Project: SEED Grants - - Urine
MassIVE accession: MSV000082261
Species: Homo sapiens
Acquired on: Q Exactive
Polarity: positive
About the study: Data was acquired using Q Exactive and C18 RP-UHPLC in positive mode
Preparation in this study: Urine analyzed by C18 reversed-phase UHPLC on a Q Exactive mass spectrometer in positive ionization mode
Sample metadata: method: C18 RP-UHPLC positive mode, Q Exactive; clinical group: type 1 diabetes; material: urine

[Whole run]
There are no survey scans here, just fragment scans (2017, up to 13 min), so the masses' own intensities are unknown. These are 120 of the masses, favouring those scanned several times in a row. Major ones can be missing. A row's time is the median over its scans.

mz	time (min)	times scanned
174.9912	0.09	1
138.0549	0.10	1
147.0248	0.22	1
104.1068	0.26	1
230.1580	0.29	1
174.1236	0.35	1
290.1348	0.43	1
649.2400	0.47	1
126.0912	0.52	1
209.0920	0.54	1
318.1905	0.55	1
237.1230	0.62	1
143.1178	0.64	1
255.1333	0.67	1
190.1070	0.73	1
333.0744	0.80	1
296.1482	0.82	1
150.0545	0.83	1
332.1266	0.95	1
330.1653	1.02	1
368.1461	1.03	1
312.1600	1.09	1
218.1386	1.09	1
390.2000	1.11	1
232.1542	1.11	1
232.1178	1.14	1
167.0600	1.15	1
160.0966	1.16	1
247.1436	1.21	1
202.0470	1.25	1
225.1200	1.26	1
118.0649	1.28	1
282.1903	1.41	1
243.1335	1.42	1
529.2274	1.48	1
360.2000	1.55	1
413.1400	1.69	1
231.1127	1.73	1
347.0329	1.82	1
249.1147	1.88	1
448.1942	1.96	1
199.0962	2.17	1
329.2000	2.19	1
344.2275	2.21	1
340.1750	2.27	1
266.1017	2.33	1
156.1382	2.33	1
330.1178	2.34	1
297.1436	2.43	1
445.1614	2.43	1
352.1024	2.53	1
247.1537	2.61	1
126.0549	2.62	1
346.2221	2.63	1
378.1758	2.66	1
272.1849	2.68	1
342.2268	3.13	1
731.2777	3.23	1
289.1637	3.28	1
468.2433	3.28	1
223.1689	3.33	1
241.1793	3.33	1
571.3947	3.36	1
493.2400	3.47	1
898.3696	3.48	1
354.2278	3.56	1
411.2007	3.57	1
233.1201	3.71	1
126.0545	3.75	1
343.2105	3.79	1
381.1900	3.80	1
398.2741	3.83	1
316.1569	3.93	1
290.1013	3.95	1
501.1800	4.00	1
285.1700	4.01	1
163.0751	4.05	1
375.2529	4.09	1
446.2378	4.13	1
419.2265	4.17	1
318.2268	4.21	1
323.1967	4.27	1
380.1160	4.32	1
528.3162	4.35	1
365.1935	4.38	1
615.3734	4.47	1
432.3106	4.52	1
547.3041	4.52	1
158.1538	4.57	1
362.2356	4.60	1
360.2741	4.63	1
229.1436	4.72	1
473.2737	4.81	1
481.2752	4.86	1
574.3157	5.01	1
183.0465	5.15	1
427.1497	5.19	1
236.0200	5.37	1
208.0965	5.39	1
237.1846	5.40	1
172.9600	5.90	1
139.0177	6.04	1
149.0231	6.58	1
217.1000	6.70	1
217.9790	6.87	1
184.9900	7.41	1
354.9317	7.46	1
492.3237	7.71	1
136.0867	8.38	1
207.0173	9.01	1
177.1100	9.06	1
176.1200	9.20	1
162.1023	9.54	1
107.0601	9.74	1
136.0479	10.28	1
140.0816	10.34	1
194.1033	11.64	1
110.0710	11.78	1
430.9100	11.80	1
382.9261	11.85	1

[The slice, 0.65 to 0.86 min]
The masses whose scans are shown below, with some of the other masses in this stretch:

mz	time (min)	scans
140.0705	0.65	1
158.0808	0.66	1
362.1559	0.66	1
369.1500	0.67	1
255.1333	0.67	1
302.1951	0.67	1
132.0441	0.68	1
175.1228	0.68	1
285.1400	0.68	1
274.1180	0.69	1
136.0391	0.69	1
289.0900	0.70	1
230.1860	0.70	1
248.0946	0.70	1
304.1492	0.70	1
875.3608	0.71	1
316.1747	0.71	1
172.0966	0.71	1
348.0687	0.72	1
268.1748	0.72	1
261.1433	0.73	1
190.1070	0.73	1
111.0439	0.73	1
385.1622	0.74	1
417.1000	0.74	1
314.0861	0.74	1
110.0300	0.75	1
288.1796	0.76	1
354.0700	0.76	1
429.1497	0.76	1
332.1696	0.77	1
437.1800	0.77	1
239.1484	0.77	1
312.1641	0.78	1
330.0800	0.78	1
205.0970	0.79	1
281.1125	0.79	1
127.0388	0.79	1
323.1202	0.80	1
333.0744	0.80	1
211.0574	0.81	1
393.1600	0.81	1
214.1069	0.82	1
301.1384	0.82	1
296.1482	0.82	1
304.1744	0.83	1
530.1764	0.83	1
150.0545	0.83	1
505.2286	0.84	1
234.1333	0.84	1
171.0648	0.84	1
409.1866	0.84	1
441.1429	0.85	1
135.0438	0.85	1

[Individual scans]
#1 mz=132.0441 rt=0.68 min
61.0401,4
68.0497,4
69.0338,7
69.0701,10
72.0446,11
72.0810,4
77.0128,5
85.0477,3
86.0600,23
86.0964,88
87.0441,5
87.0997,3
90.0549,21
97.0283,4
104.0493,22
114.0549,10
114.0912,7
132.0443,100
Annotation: Ion formula C8H6NO+; adduct and structure open. This ion alone may not settle the call. Much of the strong signal is not assigned to this ion.

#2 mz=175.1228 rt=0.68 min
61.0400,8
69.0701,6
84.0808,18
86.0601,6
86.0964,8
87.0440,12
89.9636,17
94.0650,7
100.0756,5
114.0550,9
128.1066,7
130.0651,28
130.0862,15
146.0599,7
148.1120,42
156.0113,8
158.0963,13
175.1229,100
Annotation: Ion formula C11H15N2+; adduct and structure open. May be an in-source fragment.

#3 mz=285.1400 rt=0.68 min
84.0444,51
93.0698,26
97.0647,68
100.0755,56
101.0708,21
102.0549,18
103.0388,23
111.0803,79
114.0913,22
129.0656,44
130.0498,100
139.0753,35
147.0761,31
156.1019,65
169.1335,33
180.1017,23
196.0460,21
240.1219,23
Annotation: By mass alone: 147.0761 C5H11N2O3+, 130.0498 C5H8NO3+, 129.0656 C5H9N2O2+, 111.0803 C7H11O+, 103.0388 C4H7O3+, 102.0549 C4H8NO2+, 101.0708 C4H9N2O+, 97.0647 C6H9O+, 93.0698 C7H9+, 84.0444 C4H6NO+. Formula: undetermined. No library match.

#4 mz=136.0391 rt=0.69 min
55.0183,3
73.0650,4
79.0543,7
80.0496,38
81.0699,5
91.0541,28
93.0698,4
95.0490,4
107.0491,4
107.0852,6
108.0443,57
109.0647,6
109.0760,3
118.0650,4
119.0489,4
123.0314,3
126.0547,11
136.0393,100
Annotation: Tentatively 5-Aminosalicylic acid, Nc1ccc(O)c(C(=O)O)c1 (C7H7NO3, [M+H-H2O]+). Estimated probability 0.63. Class: Benzene and substituted derivatives.
Fragment ions: 55.0183: C3H3O+ loss of C4H3NO | 80.0496: C5H6N+ loss of C2O2 | 108.0443: C6H6NO+ loss of CO | 136.0393: C7H6NO2+ (precursor)
Candidates for C7H7NO3 [M+H-H2O]+, with the chance of each: 5-Aminosalicylic acid, Nc1ccc(O)c(C(=O)O)c1, p=0.63 | 3-Hydroxyanthranilic acid, Nc1c(O)cccc1C(=O)O, p=0.06 | 3-aminosalicylic acid, Nc1cccc(C(=O)O)c1O, p=0.04 | something else, p=0.27

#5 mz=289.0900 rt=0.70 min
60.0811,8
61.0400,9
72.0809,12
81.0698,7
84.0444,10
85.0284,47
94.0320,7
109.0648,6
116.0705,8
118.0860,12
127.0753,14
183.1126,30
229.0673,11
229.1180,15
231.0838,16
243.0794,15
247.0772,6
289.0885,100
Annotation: By mass alone: 127.0753 C7H11O2+, 118.0860 C5H12NO2+, 116.0705 C5H10NO2+, 109.0648 C7H9O+, 85.0284 C4H5O2+, 84.0444 C4H6NO+, 81.0698 C6H9+, 72.0809 C4H10N+, 60.0811 C3H10N+. Formula: undetermined. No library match.

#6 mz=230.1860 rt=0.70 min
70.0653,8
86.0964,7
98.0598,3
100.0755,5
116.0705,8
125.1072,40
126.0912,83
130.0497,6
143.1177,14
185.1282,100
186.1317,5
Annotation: Ion formula probably C11H24N3O2+. Estimated probability 0.81.
Fragment ions: 70.0653: C4H8N+ | 86.0964: C5H12N+ | 100.0755: C5H10NO+ | 116.0705: C5H10NO2+ | 125.1072: C7H13N2+ | 126.0912: C7H12NO+ | 143.1177: C7H15N2O+ loss of C4H9NO | 185.1282: C9H17N2O2+ loss of C2H7N

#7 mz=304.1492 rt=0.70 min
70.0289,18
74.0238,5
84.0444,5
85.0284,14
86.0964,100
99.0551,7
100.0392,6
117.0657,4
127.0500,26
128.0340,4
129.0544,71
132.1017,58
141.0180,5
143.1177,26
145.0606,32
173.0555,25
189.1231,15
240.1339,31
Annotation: C12H22N3O6+; most likely C12H21N3O6 as [M+H]+. No structure assigned. This scan alone may not settle the call. Estimated probability 0.83.
Fragment ions: 70.0289: C3H4NO+ | 74.0238: C2H4NO2+ | 84.0444: C4H6NO+ | 85.0284: C4H5O2+ | 86.0964: C5H12N+ | 99.0551: C4H7N2O+ | 100.0392: C4H6NO2+ | 117.0657: C4H9N2O2+ | 127.0500: C5H7N2O2+ | 129.0544: C6H9O3+ | 132.1017: C6H14NO2+ | 141.0180: C6H5O4+ | 143.1177: C7H15N2O+ | 145.0606: C5H9N2O3+ | 173.0555: C6H9N2O4+ | 189.1231: C8H17N2O3+ | 240.1339: C11H18N3O3+ loss of CH2O2 + H2O

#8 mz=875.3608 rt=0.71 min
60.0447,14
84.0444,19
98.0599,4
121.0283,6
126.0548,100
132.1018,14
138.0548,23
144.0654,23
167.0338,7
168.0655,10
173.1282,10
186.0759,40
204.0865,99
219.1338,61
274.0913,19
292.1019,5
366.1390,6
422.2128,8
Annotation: Ion formula probably C34H59N4O22+. Estimated probability 0.68.
Fragment ions: 60.0447: C2H6NO+ | 84.0444: C4H6NO+ | 98.0599: C5H8NO+ | 121.0283: C7H5O2+ | 126.0548: C6H8NO2+ | 132.1018: C6H14NO2+ | 138.0548: C7H8NO2+ | 144.0654: C6H10NO3+ | 167.0338: C8H7O4+ | 168.0655: C8H10NO3+ | 173.1282: C8H17N2O2+ | 186.0759: C8H12NO4+ | 204.0865: C8H14NO5+ | 219.1338: C9H19N2O4+ | 274.0913: C11H16NO7+ | 292.1019: C11H18NO8+ | 366.1390: C14H24NO10+

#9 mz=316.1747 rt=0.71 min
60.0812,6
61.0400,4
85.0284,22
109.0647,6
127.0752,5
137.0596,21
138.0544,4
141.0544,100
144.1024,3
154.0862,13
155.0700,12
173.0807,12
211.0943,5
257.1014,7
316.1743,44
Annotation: Tentatively the lipid CAR 8:2;O2 (C15H25NO6, [M+H]+). Estimated probability 0.54.
Fragment ions: 60.0812: C3H10N+ | 85.0284: C4H5O2+ | 109.0647: C7H9O+ | 127.0752: C7H11O2+ | 137.0596: C8H9O2+ | 141.0544: C7H9O3+ | 154.0862: C8H12NO2+ | 155.0700: C8H11O3+ | 173.0807: C8H13O4+ | 257.1014: C12H17O6+ loss of C3H9N | 316.1743: C15H26NO6+ (precursor)

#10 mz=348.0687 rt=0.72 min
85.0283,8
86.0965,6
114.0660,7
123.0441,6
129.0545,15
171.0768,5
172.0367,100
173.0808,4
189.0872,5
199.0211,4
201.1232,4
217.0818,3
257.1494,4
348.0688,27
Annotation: C14H15NNaO8+; most likely C14H15NO8 as [M+Na]+. No structure assigned. Estimated probability 0.82.
Fragment ions: 85.0283: C4H5O2+ | 123.0441: C7H7O2+ | 129.0545: C6H9O3+ | 172.0367: C8H7NNaO2+ | 348.0688: C14H15NNaO8+ (precursor)
Candidates for C14H15NO8 [M+Na]+, with the chance of each: Dihyroxy-1H-indole glucuronide I, O=C(O)C1OC(Oc2cc3[nH]ccc3cc2O)C(O)C(O)C1O, p=0.08 | O=C1Nc2ccccc2C1OC1OC(C(=O)O)C(O)C(O)C1O (in silico), p=0.05 | something else, p=0.87

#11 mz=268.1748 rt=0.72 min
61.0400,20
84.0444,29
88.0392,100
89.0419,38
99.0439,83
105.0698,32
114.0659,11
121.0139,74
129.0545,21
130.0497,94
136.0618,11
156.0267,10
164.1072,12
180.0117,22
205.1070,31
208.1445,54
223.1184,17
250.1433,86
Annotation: Losses from the precursor: C2H7N to 223.1184. By mass alone: 164.1072 C10H14NO+, 114.0659 C4H8N3O+, 105.0698 C8H9+, 84.0444 C4H6NO+. Formula: undetermined. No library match.

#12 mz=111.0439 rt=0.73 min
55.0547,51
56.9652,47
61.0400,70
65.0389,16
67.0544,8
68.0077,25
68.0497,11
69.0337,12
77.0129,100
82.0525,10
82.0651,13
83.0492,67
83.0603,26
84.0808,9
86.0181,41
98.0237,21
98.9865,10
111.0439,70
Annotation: Ion formula C6H7O2+; adduct and structure open. May be an in-source fragment.

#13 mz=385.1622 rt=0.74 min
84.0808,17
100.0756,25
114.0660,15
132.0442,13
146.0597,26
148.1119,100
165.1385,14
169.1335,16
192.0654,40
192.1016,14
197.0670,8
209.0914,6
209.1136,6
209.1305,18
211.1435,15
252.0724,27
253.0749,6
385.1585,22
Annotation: Losses from the precursor: C6H8O6 to 209.1305. By mass alone: 169.1335 C9H17N2O+, 165.1385 C10H17N2+, 148.1119 C10H14N+, 114.0660 C4H8N3O+, 100.0756 C5H10NO+, 84.0808 C5H10N+. Formula: undetermined. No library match.

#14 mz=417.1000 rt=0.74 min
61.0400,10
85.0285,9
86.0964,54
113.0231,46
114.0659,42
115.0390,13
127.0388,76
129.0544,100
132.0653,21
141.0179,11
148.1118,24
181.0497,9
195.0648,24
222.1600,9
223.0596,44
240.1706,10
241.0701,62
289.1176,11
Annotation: By mass alone: 148.1118 C10H14N+, 132.0653 C5H10NO3+, 115.0390 C5H7O3+, 114.0659 C4H8N3O+, 113.0231 C5H5O3+, 86.0964 C5H12N+, 85.0285 C4H5O2+. Formula: undetermined. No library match.

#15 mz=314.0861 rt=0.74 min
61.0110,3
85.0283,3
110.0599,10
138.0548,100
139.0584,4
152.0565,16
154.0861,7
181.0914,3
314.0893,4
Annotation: C13H16NO8+; most likely C13H15NO8 as [M+H]+. No structure assigned. Estimated probability 0.87. Class: Organooxygen compounds.
Fragment ions: 110.0599: C6H8NO+ | 138.0548: C7H8NO2+ | 154.0861: C8H12NO2+ | 314.0893: C13H16NO8+ (precursor)

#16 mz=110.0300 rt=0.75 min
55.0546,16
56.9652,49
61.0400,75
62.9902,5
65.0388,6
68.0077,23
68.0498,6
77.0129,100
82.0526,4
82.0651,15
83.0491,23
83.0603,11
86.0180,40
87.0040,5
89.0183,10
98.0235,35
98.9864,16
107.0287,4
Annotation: Formula: undetermined. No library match.

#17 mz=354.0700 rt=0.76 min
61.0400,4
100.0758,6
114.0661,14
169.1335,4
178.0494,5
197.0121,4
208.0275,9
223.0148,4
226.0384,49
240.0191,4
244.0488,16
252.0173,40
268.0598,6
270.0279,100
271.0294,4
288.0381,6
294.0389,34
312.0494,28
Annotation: By mass alone: 114.0661 C4H8N3O+, 100.0758 C5H10NO+. Formula: undetermined. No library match.

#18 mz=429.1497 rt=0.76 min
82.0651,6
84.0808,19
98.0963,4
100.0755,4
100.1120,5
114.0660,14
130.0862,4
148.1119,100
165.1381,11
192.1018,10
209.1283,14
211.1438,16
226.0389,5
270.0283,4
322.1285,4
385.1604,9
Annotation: By mass alone: 165.1381 C10H17N2+, 148.1119 C10H14N+, 114.0660 C4H8N3O+, 100.1120 C6H14N+, 84.0808 C5H10N+, 82.0651 C5H8N+. Formula: undetermined. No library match.

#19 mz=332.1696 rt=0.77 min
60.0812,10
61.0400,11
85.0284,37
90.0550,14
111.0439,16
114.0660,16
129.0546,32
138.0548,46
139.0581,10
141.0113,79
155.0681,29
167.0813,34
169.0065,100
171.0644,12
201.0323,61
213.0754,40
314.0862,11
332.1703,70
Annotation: Ion formula C15H26NO7+; adduct and structure open. This scan alone may not settle the call. Much of the strong signal is not assigned to this ion.

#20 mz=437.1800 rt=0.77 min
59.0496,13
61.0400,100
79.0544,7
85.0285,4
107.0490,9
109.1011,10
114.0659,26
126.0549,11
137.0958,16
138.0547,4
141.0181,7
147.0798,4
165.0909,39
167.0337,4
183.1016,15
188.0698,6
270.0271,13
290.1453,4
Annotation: By mass alone: 126.0549 C6H8NO2+, 114.0659 C4H8N3O+, 109.1011 C8H13+, 107.0490 C7H7O+, 79.0544 C6H7+, 59.0496 C3H7O+. Formula: undetermined. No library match.

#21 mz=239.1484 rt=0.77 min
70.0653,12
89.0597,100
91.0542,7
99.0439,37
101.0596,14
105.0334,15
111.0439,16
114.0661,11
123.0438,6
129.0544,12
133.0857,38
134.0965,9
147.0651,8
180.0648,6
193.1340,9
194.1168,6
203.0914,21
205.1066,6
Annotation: By mass alone: 134.0965 C9H12N+, 114.0661 C4H8N3O+, 91.0542 C7H7+, 89.0597 C4H9O2+, 70.0653 C4H8N+. Formula: undetermined. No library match.

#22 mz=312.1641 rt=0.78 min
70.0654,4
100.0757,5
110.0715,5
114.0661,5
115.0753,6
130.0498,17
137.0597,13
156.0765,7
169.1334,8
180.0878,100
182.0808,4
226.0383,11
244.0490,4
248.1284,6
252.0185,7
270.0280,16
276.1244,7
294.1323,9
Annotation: Ion formula probably C12H26NO8+. This spectrum alone may not be enough to confirm it.

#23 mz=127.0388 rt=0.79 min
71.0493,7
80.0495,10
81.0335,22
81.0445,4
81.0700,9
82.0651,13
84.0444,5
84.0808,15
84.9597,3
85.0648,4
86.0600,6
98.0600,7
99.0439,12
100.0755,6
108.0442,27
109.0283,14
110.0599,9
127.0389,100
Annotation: Losses from the precursor: H2O to 109.0283, CO to 99.0439, CH2O2 to 81.0335. By mass alone: 99.0439 C5H7O2+, 81.0445 C4H5N2+, 81.0335 C5H5O+, 71.0493 C4H7O+. Formula: undetermined. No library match.

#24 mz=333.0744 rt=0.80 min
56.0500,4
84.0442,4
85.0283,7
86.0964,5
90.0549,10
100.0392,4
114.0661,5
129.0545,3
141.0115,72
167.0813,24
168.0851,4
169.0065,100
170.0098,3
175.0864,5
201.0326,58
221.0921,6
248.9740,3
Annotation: Tentatively COC(=O)Cc1cn(C2OC(CO)C(O)C2O)c(=S)[nH]c1=O or a related isomer (C12H16N2O7S, [M+H]+). Estimated probability 0.51. Class: Pyrimidine nucleosides.
Fragment ions: 85.0283: C4H5O2+ | 86.0964: C5H12N+ | 90.0549: C3H8NO2+ | 141.0115: C5H5N2OS+ | 167.0813: C8H11N2O2+ | 169.0065: C6H5N2O2S+ | 175.0864: C10H11N2O+ | 201.0326: C7H9N2O3S+ | 221.0921: C11H13N2O3+
Candidates, with the chance of each: COC(=O)Cc1cn(C2OC(CO)C(O)C2O)c(=S)[nH]c1=O as [M+H]+, p=0.38 | COC(=O)Cc1cn(C2OC(CO)C(O)C2O)c(=O)[nH]c1=S as [M+H]+, p=0.07 | COC(=O)CSc1[nH]c(=O)cc[n+]1C1OC(CO)C(O)C1O as [M+H]+, p=0.04 | something else, p=0.51

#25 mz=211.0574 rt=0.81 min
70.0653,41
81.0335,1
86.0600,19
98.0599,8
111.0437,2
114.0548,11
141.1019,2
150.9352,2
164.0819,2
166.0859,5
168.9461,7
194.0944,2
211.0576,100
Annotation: Formula: undetermined. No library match.

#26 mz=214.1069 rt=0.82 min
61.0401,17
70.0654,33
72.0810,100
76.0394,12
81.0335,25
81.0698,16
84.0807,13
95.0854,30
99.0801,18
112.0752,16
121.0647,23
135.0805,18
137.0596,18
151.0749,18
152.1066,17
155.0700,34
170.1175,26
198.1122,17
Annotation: Ion formula probably C10H16NO4+. Estimated probability 0.86.
Fragment ions: 81.0335: C5H5O+ | 81.0698: C6H9+ | 95.0854: C7H11+ | 99.0801: C6H11O+ | 121.0647: C8H9O+ loss of C2H7NO3 | 135.0805: C9H11O+ loss of CH5NO3 | 137.0596: C8H9O2+ loss of C2H7NO2 | 151.0749: C9H11O2+ loss of CH5NO2 | 152.1066: C9H14NO+ loss of CH2O3 | 155.0700: C8H11O3+ loss of C2H5NO | 170.1175: C9H16NO2+ loss of CO2

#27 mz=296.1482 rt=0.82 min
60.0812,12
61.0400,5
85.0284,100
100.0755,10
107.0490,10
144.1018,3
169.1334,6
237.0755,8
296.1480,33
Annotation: C15H22NO5+; most likely C15H21NO5 as [M+H]+. No structure assigned. Estimated probability 0.86.
Fragment ions: 60.0812: C3H10N+ | 85.0284: C4H5O2+ | 100.0755: C5H10NO+ | 107.0490: C7H7O+ | 237.0755: C12H13O5+ loss of C3H9N | 296.1480: C15H22NO5+ (precursor)
Candidates for C15H21NO5 [M+H]+, with the chance of each: 4-hydroxyphenylacetoylcarnitine, C[N+](C)(C)CC(CC(=O)[O-])OC(=O)Cc1ccc(O)cc1, p=0.26 | something else, p=0.74

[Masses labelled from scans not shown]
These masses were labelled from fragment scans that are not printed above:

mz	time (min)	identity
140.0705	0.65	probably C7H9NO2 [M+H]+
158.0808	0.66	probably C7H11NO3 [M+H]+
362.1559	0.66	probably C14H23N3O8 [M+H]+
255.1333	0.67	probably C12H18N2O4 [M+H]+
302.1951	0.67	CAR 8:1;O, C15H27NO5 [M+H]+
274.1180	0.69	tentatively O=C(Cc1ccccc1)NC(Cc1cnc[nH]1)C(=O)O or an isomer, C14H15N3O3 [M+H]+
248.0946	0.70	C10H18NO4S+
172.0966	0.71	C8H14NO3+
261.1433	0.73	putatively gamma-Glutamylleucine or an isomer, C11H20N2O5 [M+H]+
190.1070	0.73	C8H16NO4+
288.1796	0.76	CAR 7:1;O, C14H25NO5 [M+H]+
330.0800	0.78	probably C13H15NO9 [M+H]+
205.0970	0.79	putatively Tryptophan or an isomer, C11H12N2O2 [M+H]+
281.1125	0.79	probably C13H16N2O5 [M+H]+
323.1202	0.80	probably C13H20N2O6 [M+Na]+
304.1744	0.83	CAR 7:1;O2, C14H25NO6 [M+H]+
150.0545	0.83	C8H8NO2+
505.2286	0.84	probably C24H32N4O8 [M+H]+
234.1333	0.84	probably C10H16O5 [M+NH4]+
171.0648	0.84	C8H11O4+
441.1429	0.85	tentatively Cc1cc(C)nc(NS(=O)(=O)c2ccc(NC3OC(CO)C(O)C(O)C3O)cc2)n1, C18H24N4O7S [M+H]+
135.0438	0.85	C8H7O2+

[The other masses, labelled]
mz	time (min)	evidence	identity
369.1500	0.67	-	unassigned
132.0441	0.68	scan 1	probably C8H6NO+ (the spectrum may be mixed)
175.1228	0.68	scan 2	probably C11H15N2+
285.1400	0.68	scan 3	unassigned
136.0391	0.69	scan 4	tentatively 5-Aminosalicylic acid, C7H7NO3 [M+H-H2O]+
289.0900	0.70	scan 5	unassigned
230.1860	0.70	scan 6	tentatively C11H24N3O2+
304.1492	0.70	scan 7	probably C12H21N3O6 [M+H]+
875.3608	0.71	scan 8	tentatively C34H59N4O22+
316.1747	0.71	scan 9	tentatively CAR 8:2;O2, C15H25NO6 [M+H]+
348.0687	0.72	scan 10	probably C14H15NO8 [M+Na]+
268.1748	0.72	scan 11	unassigned
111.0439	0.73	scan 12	probably C6H7O2+
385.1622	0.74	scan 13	unassigned
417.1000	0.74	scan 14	unassigned
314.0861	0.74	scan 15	probably C13H15NO8 [M+H]+
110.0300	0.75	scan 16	unassigned
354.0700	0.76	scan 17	unassigned
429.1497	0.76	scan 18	unassigned
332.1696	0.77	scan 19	probably C15H26NO7+ (the spectrum may be mixed)
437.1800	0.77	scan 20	unassigned
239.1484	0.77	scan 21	unassigned
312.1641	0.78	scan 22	tentatively C12H26NO8+
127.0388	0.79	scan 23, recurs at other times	unassigned (perhaps background, or a peak's tail)
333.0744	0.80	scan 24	tentatively COC(=O)Cc1cn(C2OC(CO)C(O)C2O)c(=S)[nH]c1=O or an isomer, C12H16N2O7S [M+H]+
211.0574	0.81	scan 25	unassigned
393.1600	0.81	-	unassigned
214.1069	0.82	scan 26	tentatively C10H16NO4+
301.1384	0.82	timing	probably [M+H]+ of the molecule that gives 323.1202 (C13H20N2O6)
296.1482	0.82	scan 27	probably C15H21NO5 [M+H]+
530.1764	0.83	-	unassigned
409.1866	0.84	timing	probably [2M+H]+ of the molecule that gives 205.0970 (putatively Tryptophan or an isomer)

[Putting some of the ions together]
- At 0.79 min, 2 masses probably come from one molecule, putatively Tryptophan or an isomer (C11H12N2O2): 205.0970 [M+H]+ and 409.1866 [2M+H]+.
- At 0.80 min, 2 masses probably come from one molecule, C13H20N2O6: 323.1202 [M+Na]+ and 301.1384 [M+H]+.